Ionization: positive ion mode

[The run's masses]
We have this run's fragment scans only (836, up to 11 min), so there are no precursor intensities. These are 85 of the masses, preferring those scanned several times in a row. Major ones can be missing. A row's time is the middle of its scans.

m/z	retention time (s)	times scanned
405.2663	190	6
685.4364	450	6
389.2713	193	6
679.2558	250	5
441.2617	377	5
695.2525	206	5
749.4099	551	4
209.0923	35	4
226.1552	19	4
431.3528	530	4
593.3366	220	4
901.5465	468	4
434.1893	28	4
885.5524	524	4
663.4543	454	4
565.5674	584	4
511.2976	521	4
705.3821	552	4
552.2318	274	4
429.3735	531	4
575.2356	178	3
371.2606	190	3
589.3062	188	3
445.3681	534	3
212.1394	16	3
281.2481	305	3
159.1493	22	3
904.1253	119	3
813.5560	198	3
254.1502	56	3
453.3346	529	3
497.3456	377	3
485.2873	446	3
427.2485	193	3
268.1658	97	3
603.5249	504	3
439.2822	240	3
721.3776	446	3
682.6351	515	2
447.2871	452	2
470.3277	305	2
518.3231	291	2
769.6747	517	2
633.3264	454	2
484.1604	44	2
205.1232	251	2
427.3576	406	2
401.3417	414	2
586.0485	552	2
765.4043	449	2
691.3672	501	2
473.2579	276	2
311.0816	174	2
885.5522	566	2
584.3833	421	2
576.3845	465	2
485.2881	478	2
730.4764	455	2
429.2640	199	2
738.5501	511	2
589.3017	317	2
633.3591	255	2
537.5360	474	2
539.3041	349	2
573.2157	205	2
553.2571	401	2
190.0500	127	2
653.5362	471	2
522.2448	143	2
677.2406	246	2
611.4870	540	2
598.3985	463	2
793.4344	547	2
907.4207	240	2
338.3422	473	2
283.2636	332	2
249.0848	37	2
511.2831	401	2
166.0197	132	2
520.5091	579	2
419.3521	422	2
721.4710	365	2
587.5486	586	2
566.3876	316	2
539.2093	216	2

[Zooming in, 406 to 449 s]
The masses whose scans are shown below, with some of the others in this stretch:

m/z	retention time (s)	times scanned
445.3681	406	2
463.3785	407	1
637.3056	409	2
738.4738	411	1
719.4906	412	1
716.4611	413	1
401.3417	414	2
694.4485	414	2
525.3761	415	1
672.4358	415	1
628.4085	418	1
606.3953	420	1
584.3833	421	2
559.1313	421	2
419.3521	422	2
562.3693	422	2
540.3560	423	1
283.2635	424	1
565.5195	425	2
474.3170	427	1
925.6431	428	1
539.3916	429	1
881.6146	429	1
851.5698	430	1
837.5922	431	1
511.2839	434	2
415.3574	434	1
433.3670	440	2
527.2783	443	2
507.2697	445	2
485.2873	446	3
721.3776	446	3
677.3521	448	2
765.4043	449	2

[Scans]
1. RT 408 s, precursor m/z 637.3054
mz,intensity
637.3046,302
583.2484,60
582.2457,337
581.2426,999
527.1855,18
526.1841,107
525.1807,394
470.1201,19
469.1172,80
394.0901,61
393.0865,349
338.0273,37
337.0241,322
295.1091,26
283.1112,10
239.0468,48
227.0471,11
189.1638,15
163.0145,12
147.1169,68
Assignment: Best ion formula, uncertain: C33H51O8P2+. Confidence 0.58.
Candidates for C33H50O8P2 [M+H]+, with the chance of each: 47% CC(C)(C)c1ccc(OP2(=O)OCC3(CO2)COP(=O)(Oc2ccc(C(C)(C)C)cc2C(C)(C)C)OC3)c(C(C)(C)C)c1; 53% other
Assigned peaks: 147.1169 = C11H15+; 239.0468 = C11H12O4P+; 337.0241 = C11H15O8P2+; 393.0865 = C15H23O8P2+; 469.1172 = C21H27O8P2+ (loss of C12H24); 525.1807 = C25H35O8P2+ (loss of C8H16); 581.2426 = C29H43O8P2+ (loss of C4H8); 637.3046 = C33H51O8P2+ precursor

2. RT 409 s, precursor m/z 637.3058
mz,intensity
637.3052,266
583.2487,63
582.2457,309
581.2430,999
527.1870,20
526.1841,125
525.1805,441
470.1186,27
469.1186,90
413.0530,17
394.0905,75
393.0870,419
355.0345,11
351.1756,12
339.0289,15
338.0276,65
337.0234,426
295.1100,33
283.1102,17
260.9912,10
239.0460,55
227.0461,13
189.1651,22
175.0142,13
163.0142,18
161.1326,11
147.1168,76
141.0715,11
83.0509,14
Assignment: Best ion formula, uncertain: C33H51O8P2+. Confidence 0.58.
Candidates for C33H50O8P2 [M+H]+, with the chance of each: 47% CC(C)(C)c1ccc(OP2(=O)OCC3(CO2)COP(=O)(Oc2ccc(C(C)(C)C)cc2C(C)(C)C)OC3)c(C(C)(C)C)c1; 53% other
Assigned peaks: 147.1168 = C11H15+; 337.0234 = C11H15O8P2+; 393.0870 = C15H23O8P2+; 469.1186 = C21H27O8P2+ (loss of C12H24); 525.1805 = C25H35O8P2+ (loss of C8H16); 581.2430 = C29H43O8P2+ (loss of C4H8); 637.3052 = C33H51O8P2+ precursor

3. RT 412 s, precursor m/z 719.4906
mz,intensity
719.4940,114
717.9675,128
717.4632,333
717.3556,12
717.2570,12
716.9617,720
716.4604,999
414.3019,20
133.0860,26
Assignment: Best ion formula, uncertain: C36H72NaO12+. Another ion of the same compound would help confirm this. Some main peaks are unassigned, so the spectrum may be mixed.

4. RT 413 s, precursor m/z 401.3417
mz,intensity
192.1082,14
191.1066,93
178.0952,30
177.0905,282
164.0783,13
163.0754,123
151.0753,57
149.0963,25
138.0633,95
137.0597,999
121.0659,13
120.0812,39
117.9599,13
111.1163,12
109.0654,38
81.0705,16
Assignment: Composition C27H45O2+; not identified further. Confidence 0.99.
Assigned peaks: 137.0597 = C8H9O2+; 151.0753 = C9H11O2+; 163.0754 = C10H11O2+; 177.0905 = C11H13O2+; 191.1066 = C12H15O2+

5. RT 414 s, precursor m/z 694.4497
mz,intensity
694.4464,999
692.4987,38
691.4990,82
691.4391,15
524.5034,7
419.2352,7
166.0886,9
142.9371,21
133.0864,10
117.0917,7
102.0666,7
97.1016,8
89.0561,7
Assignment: Small ions: 133.0864 C6H13O3+, 117.0917 C6H13O2+, 97.1016 C7H13+.

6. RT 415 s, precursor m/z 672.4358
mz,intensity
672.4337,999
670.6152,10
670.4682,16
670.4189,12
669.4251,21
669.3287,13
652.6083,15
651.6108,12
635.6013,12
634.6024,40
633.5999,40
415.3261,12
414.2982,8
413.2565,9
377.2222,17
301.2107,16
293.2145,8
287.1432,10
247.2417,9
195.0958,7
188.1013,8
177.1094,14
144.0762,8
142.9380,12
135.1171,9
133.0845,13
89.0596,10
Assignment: Small ions: 144.0762 C5H10N3O2+, 135.1171 C10H15+, 89.0596 C4H9O2+. Commonly read as 89.0596 (polyethylene glycol unit), though other structures fit.

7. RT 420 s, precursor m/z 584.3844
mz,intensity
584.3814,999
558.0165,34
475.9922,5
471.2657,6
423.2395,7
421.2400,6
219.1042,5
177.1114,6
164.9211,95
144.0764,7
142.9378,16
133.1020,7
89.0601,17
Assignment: Small ions: 144.0764 C5H10N3O2+, 133.1020 C10H13+, 89.0601 C4H9O2+. Commonly read as 89.0601 (polyethylene glycol unit), though other structures fit.

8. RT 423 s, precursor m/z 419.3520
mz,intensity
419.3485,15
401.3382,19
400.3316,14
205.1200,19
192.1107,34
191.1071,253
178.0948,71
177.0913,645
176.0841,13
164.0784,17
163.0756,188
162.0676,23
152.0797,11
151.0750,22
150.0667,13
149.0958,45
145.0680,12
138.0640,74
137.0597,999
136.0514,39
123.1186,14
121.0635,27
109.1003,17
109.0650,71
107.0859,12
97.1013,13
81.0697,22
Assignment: Composition C27H47O3+; not identified further. Confidence 1.00.
Assigned peaks: 109.0650 = C7H9O+; 137.0597 = C8H9O2+; 149.0958 = C10H13O+; 163.0756 = C10H11O2+; 177.0913 = C11H13O2+; 191.1071 = C12H15O2+; 419.3485 = C27H47O3+ precursor

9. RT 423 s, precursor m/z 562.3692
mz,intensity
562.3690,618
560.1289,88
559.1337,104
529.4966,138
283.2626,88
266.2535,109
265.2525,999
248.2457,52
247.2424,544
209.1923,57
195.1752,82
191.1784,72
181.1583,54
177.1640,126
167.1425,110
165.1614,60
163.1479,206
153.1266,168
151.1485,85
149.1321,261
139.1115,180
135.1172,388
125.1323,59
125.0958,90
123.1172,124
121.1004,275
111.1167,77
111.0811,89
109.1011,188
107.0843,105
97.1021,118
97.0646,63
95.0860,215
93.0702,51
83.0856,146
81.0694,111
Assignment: Small ions: 163.1479 C12H19+, 151.1485 C11H19+, 149.1321 C11H17+, 135.1172 C10H15+, 125.1323 C9H17+, 123.1172 C9H15+, 111.1167 C8H15+, 111.0811 C7H11O+, 109.1011 C8H13+, 97.1021 C7H13+, 95.0860 C7H11+, 93.0702 C7H9+, 83.0856 C6H11+, 81.0694 C6H9+.

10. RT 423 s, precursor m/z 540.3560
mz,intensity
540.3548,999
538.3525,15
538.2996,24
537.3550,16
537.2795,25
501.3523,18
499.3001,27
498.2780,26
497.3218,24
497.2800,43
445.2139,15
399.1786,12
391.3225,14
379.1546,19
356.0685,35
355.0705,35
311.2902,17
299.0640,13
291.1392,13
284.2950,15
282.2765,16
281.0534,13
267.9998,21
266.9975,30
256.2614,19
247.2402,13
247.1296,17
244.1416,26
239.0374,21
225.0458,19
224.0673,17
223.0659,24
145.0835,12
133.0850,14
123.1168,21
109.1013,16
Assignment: Small ions: 123.1168 C9H15+, 109.1013 C8H13+.

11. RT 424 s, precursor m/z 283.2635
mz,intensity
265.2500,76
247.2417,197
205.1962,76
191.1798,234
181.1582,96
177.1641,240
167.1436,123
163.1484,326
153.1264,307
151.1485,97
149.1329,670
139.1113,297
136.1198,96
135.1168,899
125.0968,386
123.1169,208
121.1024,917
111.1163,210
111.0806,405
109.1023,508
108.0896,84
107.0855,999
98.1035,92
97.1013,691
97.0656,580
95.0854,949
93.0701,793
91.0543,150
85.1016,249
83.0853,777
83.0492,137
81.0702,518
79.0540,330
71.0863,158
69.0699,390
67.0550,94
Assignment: Likely formula C18H34O2 ([M+H]+, ion C18H35O2+). Confidence 0.86.
Assigned peaks: 67.0550 = C5H7+; 69.0699 = C5H9+; 71.0863 = C5H11+; 79.0540 = C6H7+; 81.0702 = C6H9+; 83.0492 = C5H7O+; 83.0853 = C6H11+; 85.1016 = C6H13+ (loss of C12H22O2); 91.0543 = C7H7+; 93.0701 = C7H9+; 95.0854 = C7H11+ (loss of C11H24O2); 97.0656 = C6H9O+ (loss of C12H26O); 97.1013 = C7H13+ (loss of C11H22O2); 107.0855 = C8H11+; 109.1023 = C8H13+ (loss of C10H22O2); 111.0806 = C7H11O+ (loss of C11H24O); 111.1163 = C8H15+ (loss of C10H20O2); 121.1024 = C9H13+; 123.1169 = C9H15+ (loss of C9H20O2); 125.0968 = C8H13O+ (loss of C10H22O); 135.1168 = C10H15+; 139.1113 = C9H15O+ (loss of C9H20O); 149.1329 = C11H17+; 151.1485 = C11H19+ (loss of C7H16O2); 167.1436 = C11H19O+ (loss of C7H16O); 181.1582 = C12H21O+ (loss of C6H14O); 205.1962 = C15H25+; 247.2417 = C18H31+ (loss of 2 H2O)

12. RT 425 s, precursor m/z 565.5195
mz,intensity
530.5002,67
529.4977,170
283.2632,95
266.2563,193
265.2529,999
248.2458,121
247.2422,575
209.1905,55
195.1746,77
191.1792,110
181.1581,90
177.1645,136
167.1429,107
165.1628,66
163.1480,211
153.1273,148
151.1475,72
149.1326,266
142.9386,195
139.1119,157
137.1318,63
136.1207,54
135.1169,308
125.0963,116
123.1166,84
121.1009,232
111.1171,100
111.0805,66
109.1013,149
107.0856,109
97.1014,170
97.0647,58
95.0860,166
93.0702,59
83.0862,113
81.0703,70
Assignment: Elutes with scan 11, and together they fit one molecule, C18H34O2, as [M+H]+ there and [2M+H]+ here. That would make the ion C36H69O4+.
Assigned peaks: 81.0703 = C6H9+; 83.0862 = C6H11+; 93.0702 = C7H9+; 95.0860 = C7H11+; 97.0647 = C6H9O+; 97.1014 = C7H13+; 107.0856 = C8H11+; 109.1013 = C8H13+; 111.0805 = C7H11O+; 111.1171 = C8H15+; 121.1009 = C9H13+; 123.1166 = C9H15+; 125.0963 = C8H13O+; 135.1169 = C10H15+; 137.1318 = C10H17+; 139.1119 = C9H15O+; 149.1326 = C11H17+; 151.1475 = C11H19+; 153.1273 = C10H17O+; 163.1480 = C12H19+; 167.1429 = C11H19O+; 177.1645 = C13H21+; 181.1581 = C12H21O+; 191.1792 = C14H23+; 195.1746 = C13H23O+; 209.1905 = C14H25O+; 247.2422 = C18H31+; 265.2529 = C18H33O+; 283.2632 = C18H35O2+; 529.4977 = C36H65O2+ (loss of 2 H2O)

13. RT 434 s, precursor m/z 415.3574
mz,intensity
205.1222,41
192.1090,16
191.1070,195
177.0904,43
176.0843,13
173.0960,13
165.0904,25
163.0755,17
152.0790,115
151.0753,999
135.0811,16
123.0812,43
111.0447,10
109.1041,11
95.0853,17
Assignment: Likely formula C28H46O2 ([M+H]+, ion C28H47O2+). Confidence 0.70. Class: Prenol lipids.
Candidates for C28H46O2 [M+H]+, with the chance of each: 28% CC(C)=CCCC(C)CCCC(C)CCCC1(C)CCc2cc(O)c(C)c(C)c2O1; 13% CC(C)=CCCC(C)CCCC(C)CCCC1(C)CCc2c(C)c(O)cc(C)c2O1; 59% other
Assigned peaks: 123.0812 = C8H11O+; 151.0753 = C9H11O2+; 177.0904 = C11H13O2+; 191.1070 = C12H15O2+; 205.1222 = C13H17O2+

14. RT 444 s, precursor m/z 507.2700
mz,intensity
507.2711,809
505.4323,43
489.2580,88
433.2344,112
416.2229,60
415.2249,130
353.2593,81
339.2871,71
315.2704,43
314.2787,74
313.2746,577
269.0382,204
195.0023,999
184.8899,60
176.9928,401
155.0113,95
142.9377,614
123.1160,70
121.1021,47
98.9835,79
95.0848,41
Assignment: Probably LPG 16:0, C22H45O9P, as [M+Na]+. Confidence 0.80.
Assigned peaks: 95.0848 = C7H11+; 121.1021 = C9H13+; 176.9928 = C3H7NaO5P+; 195.0023 = C3H9NaO6P+; 313.2746 = C19H37O3+ (loss of C3H8NaO6P); 339.2871 = C19H40NaO3+ (loss of C3H5O6P); 489.2580 = C22H43NaO8P+ (loss of H2O); 507.2711 = C22H45NaO9P+ precursor

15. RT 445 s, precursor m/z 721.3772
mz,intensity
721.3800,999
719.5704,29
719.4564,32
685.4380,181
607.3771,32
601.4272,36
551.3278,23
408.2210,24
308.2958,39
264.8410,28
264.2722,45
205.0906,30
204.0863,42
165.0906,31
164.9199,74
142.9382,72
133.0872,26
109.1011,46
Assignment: Small ions: 133.0872 C6H13O3+, 109.1011 C8H13+.

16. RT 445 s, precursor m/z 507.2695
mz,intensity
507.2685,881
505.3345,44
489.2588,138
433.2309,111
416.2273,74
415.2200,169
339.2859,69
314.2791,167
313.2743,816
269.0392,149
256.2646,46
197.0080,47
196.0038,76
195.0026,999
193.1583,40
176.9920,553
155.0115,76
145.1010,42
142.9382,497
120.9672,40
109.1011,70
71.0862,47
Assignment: Probably LPG 16:0, C22H45O9P, as [M+Na]+. Confidence 0.81.
Assigned peaks: 71.0862 = C5H11+; 109.1011 = C8H13+; 145.1010 = C11H13+; 176.9920 = C3H7NaO5P+; 195.0026 = C3H9NaO6P+; 313.2743 = C19H37O3+ (loss of C3H8NaO6P); 339.2859 = C19H40NaO3+ (loss of C3H5O6P); 415.2200 = C19H37NaO6P+ (loss of C3H8O3); 433.2309 = C19H39NaO7P+ (loss of C3H6O2); 489.2588 = C22H43NaO8P+ (loss of H2O); 507.2685 = C22H45NaO9P+ precursor

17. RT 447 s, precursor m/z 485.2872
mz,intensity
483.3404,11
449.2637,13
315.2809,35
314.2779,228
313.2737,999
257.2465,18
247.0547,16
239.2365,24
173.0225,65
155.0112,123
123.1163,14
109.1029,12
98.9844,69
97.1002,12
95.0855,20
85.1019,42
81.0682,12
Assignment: Comes out with scan 14, and together they fit one molecule, C22H45O9P, as [M+Na]+ there and [M+H]+ here. Lipid LPG 16:0 (C22H45O9P, [M+H]+), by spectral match. The spectrum gives chain length, not branching or attachment site.
Assigned peaks: 155.0112 = C3H8O5P+; 239.2365 = C16H31O+; 257.2465 = C16H33O2+; 313.2737 = C19H37O3+ (loss of C3H9O6P)

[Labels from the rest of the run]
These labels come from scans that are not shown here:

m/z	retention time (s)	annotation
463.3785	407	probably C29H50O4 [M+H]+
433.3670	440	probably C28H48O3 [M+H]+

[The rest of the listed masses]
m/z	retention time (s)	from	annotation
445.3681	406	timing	probably [M+H-H2O]+ of the molecule that gives 463.3785 (C29H50O4)
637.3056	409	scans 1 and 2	tentatively C33H51O8P2+
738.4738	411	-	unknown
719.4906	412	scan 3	tentatively C36H72NaO12+ (the spectrum may be mixed)
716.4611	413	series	likely an ethoxylated polymer, in a series with steps of C2H4O
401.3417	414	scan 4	C27H45O2+
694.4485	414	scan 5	unknown
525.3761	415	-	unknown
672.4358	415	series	likely an ethoxylated polymer, in a series with steps of C2H4O
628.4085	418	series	likely an ethoxylated polymer, in a series with steps of C2H4O
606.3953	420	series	likely an ethoxylated polymer, in a series with steps of C2H4O
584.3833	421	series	likely an ethoxylated polymer, in a series with steps of C2H4O
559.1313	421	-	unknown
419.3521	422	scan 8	C27H47O3+
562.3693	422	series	likely an ethoxylated polymer, in a series with steps of C2H4O
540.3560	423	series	likely an ethoxylated polymer, in a series with steps of C2H4O
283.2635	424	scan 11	probably C18H34O2 [M+H]+
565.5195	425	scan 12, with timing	probably [2M+H]+ of the molecule that gives 283.2635 (C18H34O2)
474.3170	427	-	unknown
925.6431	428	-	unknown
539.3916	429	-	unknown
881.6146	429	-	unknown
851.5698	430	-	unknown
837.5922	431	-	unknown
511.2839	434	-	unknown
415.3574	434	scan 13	probably C28H46O2 [M+H]+
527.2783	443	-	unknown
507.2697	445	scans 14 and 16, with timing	probably [M+Na]+ of the molecule that gives 485.2873 (putatively LPG 16:0)
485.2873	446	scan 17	putatively LPG 16:0, C22H45O9P [M+H]+
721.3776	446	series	likely an ethoxylated polymer, in a series with steps of C2H4O
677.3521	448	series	likely an ethoxylated polymer, in a series with steps of C2H4O
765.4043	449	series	likely an ethoxylated polymer, in a series with steps of C2H4O

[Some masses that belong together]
- At 407 s, 2 masses probably come from one molecule, C29H50O4: 463.3785 [M+H]+ and 445.3681 [M+H-H2O]+.
- At 424 s, 2 masses probably come from one molecule, C18H34O2: 283.2635 [M+H]+ and 565.5195 [2M+H]+.
- At 446 s, 2 masses probably come from one molecule, putatively LPG 16:0 (C22H45O9P): 485.2873 [M+H]+ and 507.2697 [M+Na]+.